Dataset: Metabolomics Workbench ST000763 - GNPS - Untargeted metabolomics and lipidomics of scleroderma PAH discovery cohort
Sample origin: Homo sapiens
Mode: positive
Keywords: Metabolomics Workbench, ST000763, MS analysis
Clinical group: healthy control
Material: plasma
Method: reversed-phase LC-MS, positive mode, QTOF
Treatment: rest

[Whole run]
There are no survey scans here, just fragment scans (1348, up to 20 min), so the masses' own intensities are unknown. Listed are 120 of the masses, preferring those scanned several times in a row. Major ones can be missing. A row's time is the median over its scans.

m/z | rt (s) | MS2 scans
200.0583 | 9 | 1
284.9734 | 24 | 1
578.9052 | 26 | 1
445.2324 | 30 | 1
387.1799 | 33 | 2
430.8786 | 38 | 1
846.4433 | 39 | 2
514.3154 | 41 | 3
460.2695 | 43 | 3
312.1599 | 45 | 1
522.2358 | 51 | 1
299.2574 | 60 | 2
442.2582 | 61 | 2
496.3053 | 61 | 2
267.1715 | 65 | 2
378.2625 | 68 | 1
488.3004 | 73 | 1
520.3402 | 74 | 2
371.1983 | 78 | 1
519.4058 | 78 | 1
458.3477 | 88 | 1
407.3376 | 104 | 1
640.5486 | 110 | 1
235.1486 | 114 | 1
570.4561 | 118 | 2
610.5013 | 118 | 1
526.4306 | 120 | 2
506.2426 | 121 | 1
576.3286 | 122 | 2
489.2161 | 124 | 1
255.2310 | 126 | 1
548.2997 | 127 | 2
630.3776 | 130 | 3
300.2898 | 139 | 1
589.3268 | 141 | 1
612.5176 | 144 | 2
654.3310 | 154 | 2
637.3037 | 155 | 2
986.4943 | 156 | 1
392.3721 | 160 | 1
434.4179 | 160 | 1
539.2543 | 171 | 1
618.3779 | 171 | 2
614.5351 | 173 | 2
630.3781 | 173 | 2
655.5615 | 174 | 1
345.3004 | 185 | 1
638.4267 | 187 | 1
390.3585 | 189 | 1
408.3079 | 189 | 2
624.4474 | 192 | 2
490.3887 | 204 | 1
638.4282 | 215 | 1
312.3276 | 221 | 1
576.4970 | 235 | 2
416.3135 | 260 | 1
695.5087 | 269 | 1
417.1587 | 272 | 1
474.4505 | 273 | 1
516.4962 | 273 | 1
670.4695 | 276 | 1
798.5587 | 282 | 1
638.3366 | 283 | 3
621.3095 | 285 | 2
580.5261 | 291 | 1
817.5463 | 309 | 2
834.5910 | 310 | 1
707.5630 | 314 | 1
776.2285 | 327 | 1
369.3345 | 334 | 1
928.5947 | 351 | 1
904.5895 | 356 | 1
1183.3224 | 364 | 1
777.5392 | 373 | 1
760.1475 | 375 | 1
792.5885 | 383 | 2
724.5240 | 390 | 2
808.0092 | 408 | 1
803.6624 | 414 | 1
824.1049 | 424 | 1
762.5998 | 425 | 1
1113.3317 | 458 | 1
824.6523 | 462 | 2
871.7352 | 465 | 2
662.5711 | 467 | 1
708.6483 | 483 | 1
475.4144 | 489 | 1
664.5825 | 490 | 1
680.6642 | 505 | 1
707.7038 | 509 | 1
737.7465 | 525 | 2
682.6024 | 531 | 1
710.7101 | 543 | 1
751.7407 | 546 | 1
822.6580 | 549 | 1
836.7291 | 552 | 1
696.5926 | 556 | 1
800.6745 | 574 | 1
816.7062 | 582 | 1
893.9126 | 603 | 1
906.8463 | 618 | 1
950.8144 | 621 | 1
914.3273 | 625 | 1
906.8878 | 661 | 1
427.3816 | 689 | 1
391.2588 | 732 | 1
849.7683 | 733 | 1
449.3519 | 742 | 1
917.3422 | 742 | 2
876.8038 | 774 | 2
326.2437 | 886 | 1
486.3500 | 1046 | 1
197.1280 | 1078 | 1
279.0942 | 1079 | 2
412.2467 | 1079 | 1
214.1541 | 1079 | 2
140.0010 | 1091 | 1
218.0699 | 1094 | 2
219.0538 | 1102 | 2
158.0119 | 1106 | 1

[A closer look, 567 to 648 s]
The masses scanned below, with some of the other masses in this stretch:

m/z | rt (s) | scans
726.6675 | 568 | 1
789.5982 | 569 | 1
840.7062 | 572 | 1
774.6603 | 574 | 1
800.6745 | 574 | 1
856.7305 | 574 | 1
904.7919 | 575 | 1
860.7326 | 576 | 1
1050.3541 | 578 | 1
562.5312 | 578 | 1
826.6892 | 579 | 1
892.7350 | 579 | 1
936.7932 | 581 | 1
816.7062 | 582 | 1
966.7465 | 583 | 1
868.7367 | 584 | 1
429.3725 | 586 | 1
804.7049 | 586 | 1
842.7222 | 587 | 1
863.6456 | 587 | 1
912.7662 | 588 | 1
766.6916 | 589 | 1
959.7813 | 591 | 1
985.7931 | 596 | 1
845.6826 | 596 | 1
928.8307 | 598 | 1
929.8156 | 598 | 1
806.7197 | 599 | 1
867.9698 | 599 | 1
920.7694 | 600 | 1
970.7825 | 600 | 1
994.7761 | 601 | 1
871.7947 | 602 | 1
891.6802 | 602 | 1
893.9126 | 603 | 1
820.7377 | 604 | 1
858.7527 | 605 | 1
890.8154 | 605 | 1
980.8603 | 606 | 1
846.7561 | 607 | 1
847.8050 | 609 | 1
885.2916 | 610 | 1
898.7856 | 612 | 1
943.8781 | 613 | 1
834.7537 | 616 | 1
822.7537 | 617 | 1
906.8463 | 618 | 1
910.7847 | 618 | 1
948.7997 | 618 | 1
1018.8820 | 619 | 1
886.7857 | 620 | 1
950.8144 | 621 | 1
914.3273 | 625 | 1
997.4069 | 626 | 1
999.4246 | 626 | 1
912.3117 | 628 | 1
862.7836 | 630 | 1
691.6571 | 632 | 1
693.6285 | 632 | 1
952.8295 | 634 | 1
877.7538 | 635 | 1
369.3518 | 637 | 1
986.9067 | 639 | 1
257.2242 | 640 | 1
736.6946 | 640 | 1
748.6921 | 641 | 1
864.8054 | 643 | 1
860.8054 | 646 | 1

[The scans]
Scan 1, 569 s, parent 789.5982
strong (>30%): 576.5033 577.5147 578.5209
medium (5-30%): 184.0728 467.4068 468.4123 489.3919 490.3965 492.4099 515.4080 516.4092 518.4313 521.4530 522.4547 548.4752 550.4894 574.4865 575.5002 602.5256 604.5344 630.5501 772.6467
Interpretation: Best ion formula, uncertain: C53H82KO2+. Another ion of the same compound would help confirm this.
Assigned peaks: m/z 604.5344 C41H73K+• | m/z 578.5209 C39H71K+• | m/z 577.5147 C39H70K+ | m/z 576.5033 C39H69K+• | m/z 550.4894 C37H67K+• | m/z 522.4547 C35H63K+• | m/z 516.4092 C35H57K+• | m/z 492.4099 C33H57K+• | m/z 490.3965 C33H55K+•

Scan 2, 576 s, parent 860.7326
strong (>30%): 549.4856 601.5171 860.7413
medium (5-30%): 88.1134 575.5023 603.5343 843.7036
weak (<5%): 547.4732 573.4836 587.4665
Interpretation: Best ion formula, uncertain: C53H98NO7+.
Assigned peaks: m/z 860.7413 C53H98NO7+ precursor | m/z 843.7036 C53H95O7+ | m/z 603.5343 C39H71O4+ | m/z 601.5171 C39H69O4+ | m/z 587.4665 C37H63O5+ | m/z 575.5023 C37H67O4+ | m/z 549.4856 C35H65O4+ | m/z 547.4732 C35H63O4+

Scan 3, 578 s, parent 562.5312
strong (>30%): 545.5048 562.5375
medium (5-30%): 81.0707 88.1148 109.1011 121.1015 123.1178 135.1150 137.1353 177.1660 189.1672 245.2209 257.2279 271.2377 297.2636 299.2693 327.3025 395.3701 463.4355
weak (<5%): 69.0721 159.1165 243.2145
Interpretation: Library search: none. Candidate ion formulas, none certain: C35H68N3O2+, score 0.57. Under C35H68N3O2+: fragments: 545.5048 C35H65N2O2+, 327.3025 C19H39N2O2+, 299.2693 C17H35N2O2+, 271.2377 C15H31N2O2+, 257.2279 C19H29+, 159.1165 C12H15+, 123.1178 C9H15+, 121.1015 C9H13+, 109.1011 C8H13+, 81.0707 C6H9+. Precursor loses NH3 to 545.5048.

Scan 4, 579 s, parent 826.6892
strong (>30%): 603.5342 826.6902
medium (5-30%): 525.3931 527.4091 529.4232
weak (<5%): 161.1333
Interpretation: Best ion formula, uncertain: C52H92NO6+.
Assigned peaks: m/z 826.6902 C52H92NO6+ precursor | m/z 603.5342 C39H71O4+ | m/z 529.4232 C34H57O4+ | m/z 527.4091 C34H55O4+ | m/z 525.3931 C34H53O4+ | m/z 161.1333 C12H17+

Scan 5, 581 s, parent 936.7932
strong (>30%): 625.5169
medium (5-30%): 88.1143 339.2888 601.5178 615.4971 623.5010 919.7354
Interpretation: Ion C60H106NO6+, likely [M+NH4]+ of C60H102O6; structure open.
Assigned peaks: m/z 625.5169 C41H69O4+ | m/z 623.5010 C41H67O4+ | m/z 615.4971 C39H67O5+ | m/z 601.5178 C39H69O4+ | m/z 339.2888 C21H39O3+

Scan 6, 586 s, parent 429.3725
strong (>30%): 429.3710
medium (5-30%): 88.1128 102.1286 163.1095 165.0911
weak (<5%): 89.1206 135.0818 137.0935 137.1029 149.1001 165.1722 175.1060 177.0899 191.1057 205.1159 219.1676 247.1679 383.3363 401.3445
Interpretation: Ion formula C29H49O2+; adduct and structure open.

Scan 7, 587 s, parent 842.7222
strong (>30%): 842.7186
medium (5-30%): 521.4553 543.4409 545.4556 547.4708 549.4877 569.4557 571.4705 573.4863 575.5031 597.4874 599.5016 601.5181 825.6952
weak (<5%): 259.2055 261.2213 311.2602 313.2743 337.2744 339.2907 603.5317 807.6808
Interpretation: [M+NH4]+ of TG 50:5, C53H92O6 (rule-based lipid annotation).
Assigned peaks: m/z 842.7186 C53H96NO6+ precursor | m/z 825.6952 C53H93O6+ | m/z 603.5317 C39H71O4+ | m/z 601.5181 C39H69O4+ | m/z 599.5016 C39H67O4+ | m/z 597.4874 C39H65O4+ | m/z 575.5031 C37H67O4+ | m/z 573.4863 C37H65O4+ | m/z 571.4705 C37H63O4+ | m/z 569.4557 C37H61O4+ | m/z 549.4877 C35H65O4+ | m/z 547.4708 C35H63O4+ | m/z 545.4556 C35H61O4+ | m/z 543.4409 C35H59O4+ | m/z 521.4553 C33H61O4+ | m/z 339.2907 C21H39O3+ | m/z 337.2744 C21H37O3+ | m/z 313.2743 C19H37O3+ | m/z 311.2602 C19H35O3+ | m/z 261.2213 C18H29O+ | m/z 259.2055 C18H27O+

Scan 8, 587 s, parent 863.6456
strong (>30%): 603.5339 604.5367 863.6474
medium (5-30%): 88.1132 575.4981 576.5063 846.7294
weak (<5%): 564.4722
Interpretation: Appears at about the same time as scan 7, and the two masses fit one molecule, C53H92O6, as [M+NH4]+ there and [M+K]+ here. The ion is then C53H92KO6+.
Assigned peaks: m/z 863.6474 C53H92KO6+ precursor | m/z 604.5367 C41H73K+• | m/z 603.5339 C39H71O4+ | m/z 576.5063 C39H69K+• | m/z 575.4981 C39H68K+

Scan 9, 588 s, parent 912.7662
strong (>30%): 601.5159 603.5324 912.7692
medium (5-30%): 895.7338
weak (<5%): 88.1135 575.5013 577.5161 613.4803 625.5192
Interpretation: Best ion formula, uncertain: C57H102NO7+.
Assigned peaks: m/z 912.7692 C57H102NO7+ precursor | m/z 895.7338 C57H99O7+ | m/z 625.5192 C41H69O4+ | m/z 613.4803 C39H65O5+ | m/z 603.5324 C39H71O4+ | m/z 601.5159 C39H69O4+ | m/z 577.5161 C37H69O4+ | m/z 575.5013 C37H67O4+

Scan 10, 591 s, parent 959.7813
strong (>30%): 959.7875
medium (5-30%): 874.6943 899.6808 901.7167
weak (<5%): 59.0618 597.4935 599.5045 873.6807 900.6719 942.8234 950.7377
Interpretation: Best ion formula, uncertain: C61H103N2O6+. Another ion of the same compound would help confirm this.

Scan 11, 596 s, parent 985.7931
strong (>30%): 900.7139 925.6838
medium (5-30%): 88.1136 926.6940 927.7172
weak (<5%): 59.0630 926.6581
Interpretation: Ion formula C63H105N2O6+; adduct and structure open. Another ion of the same compound would help confirm this.

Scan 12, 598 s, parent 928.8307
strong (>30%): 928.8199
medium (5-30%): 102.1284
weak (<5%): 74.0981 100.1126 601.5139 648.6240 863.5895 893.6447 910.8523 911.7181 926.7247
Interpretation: Best ion formula, uncertain: C59H110NO6+. A better scan would help confirm this.

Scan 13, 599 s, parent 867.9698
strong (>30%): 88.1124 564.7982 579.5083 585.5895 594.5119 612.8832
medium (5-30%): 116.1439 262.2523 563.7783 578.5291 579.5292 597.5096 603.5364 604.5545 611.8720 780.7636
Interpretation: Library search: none. No confident formula. Fragments with one fitting formula: 116.1439 C7H18N+, 88.1124 C5H14N+.

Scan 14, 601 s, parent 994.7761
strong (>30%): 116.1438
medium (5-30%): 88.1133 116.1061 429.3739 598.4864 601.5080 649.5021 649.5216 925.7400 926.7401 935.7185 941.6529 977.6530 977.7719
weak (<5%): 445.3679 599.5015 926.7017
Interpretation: Best ion formula, uncertain: C65H102NO6+. What was isolated is the M+2 isotope of that ion.

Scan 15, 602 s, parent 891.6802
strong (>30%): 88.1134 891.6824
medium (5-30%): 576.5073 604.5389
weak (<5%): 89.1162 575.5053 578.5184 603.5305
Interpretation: Ion formula C55H96KO6+; adduct and structure open. Another ion of the same compound would help confirm this.

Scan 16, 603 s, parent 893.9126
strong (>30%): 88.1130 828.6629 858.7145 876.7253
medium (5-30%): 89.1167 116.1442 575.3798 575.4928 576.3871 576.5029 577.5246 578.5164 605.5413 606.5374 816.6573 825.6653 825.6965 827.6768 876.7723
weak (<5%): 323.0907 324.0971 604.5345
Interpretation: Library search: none. No confident formula. Fragments with one fitting formula: 116.1442 C7H18N+, 88.1130 C5H14N+.

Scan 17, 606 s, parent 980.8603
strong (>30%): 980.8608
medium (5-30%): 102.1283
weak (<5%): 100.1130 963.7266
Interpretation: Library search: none. No confident formula. Fragments with one fitting formula: 102.1283 C6H16N+, 100.1130 C6H14N+.

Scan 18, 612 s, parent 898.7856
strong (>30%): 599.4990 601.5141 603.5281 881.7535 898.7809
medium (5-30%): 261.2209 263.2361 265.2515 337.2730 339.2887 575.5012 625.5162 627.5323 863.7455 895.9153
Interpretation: Ion formula C57H104NO6+; adduct and structure open.

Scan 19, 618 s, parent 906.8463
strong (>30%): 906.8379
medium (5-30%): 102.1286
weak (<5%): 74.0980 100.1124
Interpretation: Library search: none. No confident formula. Fragments with one fitting formula: 102.1286 C6H16N+, 100.1124 C6H14N+.

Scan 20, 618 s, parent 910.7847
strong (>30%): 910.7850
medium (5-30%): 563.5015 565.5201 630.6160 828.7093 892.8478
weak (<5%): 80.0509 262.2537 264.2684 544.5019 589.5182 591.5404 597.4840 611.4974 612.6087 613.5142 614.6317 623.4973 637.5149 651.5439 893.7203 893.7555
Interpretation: Ion formula C58H104NO6+; adduct and structure open. Likely class: Glycerolipids.
Assigned peaks: m/z 910.7850 C58H104NO6+ precursor | m/z 893.7555 C58H101O6+ | m/z 828.7093 C52H94NO6+ | m/z 651.5439 C39H73NO6+• | m/z 630.6160 C42H80NO2+ | m/z 612.6087 C42H78NO+ | m/z 589.5182 C38H69O4+ | m/z 565.5201 C36H69O4+ | m/z 563.5015 C36H67O4+ | m/z 544.5019 C40H64+• | m/z 264.2684 C18H34N+ | m/z 262.2537 C18H32N+

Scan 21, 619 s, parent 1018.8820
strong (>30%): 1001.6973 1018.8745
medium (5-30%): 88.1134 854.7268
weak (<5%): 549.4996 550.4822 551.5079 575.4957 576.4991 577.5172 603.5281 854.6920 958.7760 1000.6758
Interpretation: Best ion formula, uncertain: C66H116NO6+. A better scan would help confirm this.

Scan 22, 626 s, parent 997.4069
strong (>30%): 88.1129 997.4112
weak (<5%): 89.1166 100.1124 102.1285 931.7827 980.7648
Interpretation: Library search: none. No confident formula. Fragments with one fitting formula: 102.1285 C6H16N+, 100.1124 C6H14N+, 88.1129 C5H14N+.

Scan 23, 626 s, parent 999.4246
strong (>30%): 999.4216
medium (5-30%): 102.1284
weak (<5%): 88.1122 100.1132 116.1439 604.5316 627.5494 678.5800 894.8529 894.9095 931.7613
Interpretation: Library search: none. No confident formula. Fragments with one fitting formula: 116.1439 C7H18N+, 102.1284 C6H16N+, 100.1132 C6H14N+, 88.1122 C5H14N+.

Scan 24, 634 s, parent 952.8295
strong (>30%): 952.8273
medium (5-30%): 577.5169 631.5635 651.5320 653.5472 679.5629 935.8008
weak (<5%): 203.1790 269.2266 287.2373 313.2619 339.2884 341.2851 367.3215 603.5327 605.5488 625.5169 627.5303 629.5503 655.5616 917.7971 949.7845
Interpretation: Ion formula C61H110NO6+; adduct and structure open. Likely class: Glycerolipids.
Assigned peaks: m/z 952.8273 C61H110NO6+ precursor | m/z 917.7971 C61H105O5+ | m/z 679.5629 C45H75O4+ | m/z 653.5472 C43H73O4+ | m/z 651.5320 C43H71O4+ | m/z 631.5635 C41H75O4+ | m/z 629.5503 C41H73O4+ | m/z 625.5169 C41H69O4+ | m/z 605.5488 C39H73O4+ | m/z 603.5327 C39H71O4+ | m/z 577.5169 C37H69O4+ | m/z 367.3215 C23H43O3+ | m/z 341.2851 C24H37O+ | m/z 339.2884 C21H39O3+ | m/z 287.2373 C20H31O+ | m/z 269.2266 C20H29+ | m/z 203.1790 C15H23+

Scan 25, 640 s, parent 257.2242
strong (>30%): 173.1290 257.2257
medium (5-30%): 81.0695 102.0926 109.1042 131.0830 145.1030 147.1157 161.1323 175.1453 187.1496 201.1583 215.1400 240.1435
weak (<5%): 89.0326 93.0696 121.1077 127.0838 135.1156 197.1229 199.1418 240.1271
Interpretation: Best ion formula, uncertain: C19H29+. A better scan would help confirm this.

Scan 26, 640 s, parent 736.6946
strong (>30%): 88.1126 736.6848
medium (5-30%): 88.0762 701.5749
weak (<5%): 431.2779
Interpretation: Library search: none. Candidate ion formulas, none certain: C50H90NO2+, score 0.57. Fragments with one fitting formula: 88.1126 C5H14N+, 88.0762 C4H10NO+.

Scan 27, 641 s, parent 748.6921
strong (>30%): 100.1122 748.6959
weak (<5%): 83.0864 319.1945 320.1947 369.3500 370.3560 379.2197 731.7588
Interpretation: Best ion formula, uncertain: C51H90NO2+.
Assigned peaks: m/z 748.6959 C51H90NO2+ precursor | m/z 369.3500 C27H45+ | m/z 83.0864 C6H11+

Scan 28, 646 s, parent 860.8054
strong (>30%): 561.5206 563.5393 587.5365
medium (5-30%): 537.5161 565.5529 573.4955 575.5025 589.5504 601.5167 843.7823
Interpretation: Ion formula C55H106NO5+; adduct and structure open. Another ion of the same compound would help confirm this.

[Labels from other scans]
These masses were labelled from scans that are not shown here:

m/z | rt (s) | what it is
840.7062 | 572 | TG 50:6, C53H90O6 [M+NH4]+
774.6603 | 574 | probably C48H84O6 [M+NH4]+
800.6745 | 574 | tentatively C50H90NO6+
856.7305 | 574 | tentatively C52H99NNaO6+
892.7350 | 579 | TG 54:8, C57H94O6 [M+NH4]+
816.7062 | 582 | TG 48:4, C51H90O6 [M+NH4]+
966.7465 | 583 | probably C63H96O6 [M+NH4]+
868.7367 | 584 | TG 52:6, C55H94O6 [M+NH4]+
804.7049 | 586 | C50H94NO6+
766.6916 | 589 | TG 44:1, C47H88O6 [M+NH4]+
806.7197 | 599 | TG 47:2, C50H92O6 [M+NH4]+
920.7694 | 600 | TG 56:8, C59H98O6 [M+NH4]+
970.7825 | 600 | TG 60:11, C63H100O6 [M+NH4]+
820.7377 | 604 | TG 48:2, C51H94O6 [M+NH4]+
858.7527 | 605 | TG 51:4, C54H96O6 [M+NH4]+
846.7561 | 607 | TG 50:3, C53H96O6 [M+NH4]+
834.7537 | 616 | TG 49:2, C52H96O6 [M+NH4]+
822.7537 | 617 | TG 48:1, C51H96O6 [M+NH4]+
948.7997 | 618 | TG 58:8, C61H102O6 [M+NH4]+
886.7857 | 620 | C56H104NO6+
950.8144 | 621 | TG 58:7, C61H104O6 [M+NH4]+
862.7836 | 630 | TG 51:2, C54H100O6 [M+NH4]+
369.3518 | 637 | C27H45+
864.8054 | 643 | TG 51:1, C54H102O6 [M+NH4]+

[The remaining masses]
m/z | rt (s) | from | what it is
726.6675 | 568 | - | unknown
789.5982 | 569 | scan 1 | tentatively C53H82KO2+
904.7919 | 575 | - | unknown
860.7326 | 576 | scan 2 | tentatively C53H98NO7+
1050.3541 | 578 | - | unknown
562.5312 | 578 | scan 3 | unknown
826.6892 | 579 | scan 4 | tentatively C52H92NO6+
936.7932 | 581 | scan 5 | probably C60H102O6 [M+NH4]+
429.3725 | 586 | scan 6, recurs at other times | probably C29H49O2+ (perhaps background, or a peak's tail)
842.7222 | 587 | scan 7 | TG 50:5, C53H92O6 [M+NH4]+
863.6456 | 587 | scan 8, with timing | probably [M+K]+ of the molecule that gives 842.7222 (TG 50:5)
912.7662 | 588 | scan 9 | tentatively C57H102NO7+
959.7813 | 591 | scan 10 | tentatively C61H103N2O6+
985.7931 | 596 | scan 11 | probably C63H105N2O6+
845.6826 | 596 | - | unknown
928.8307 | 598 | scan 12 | tentatively C59H110NO6+
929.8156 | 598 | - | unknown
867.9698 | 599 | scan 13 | unknown
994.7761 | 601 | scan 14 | perhaps an isotope peak of C65H102NO6+
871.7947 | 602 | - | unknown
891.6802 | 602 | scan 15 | probably C55H96KO6+
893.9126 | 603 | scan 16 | unknown
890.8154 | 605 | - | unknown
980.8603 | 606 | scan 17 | unknown
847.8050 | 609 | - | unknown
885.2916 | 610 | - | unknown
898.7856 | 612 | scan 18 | probably C57H104NO6+
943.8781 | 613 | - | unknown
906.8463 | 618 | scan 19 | unknown
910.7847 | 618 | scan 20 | C58H104NO6+
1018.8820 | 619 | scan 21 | tentatively C66H116NO6+
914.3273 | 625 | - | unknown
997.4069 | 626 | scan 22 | unknown
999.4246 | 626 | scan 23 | unknown
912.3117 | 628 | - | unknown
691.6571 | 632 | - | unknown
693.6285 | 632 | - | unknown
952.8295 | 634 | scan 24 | C61H110NO6+
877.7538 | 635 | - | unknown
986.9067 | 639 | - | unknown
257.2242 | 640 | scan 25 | tentatively C19H29+
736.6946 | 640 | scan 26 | unknown
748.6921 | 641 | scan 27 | tentatively C51H90NO2+
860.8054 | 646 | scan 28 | probably C55H106NO5+

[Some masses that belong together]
- At 587 s, 2 masses probably come from one molecule, TG 50:5 (C53H92O6): 842.7222 [M+NH4]+ and 863.6456 [M+K]+.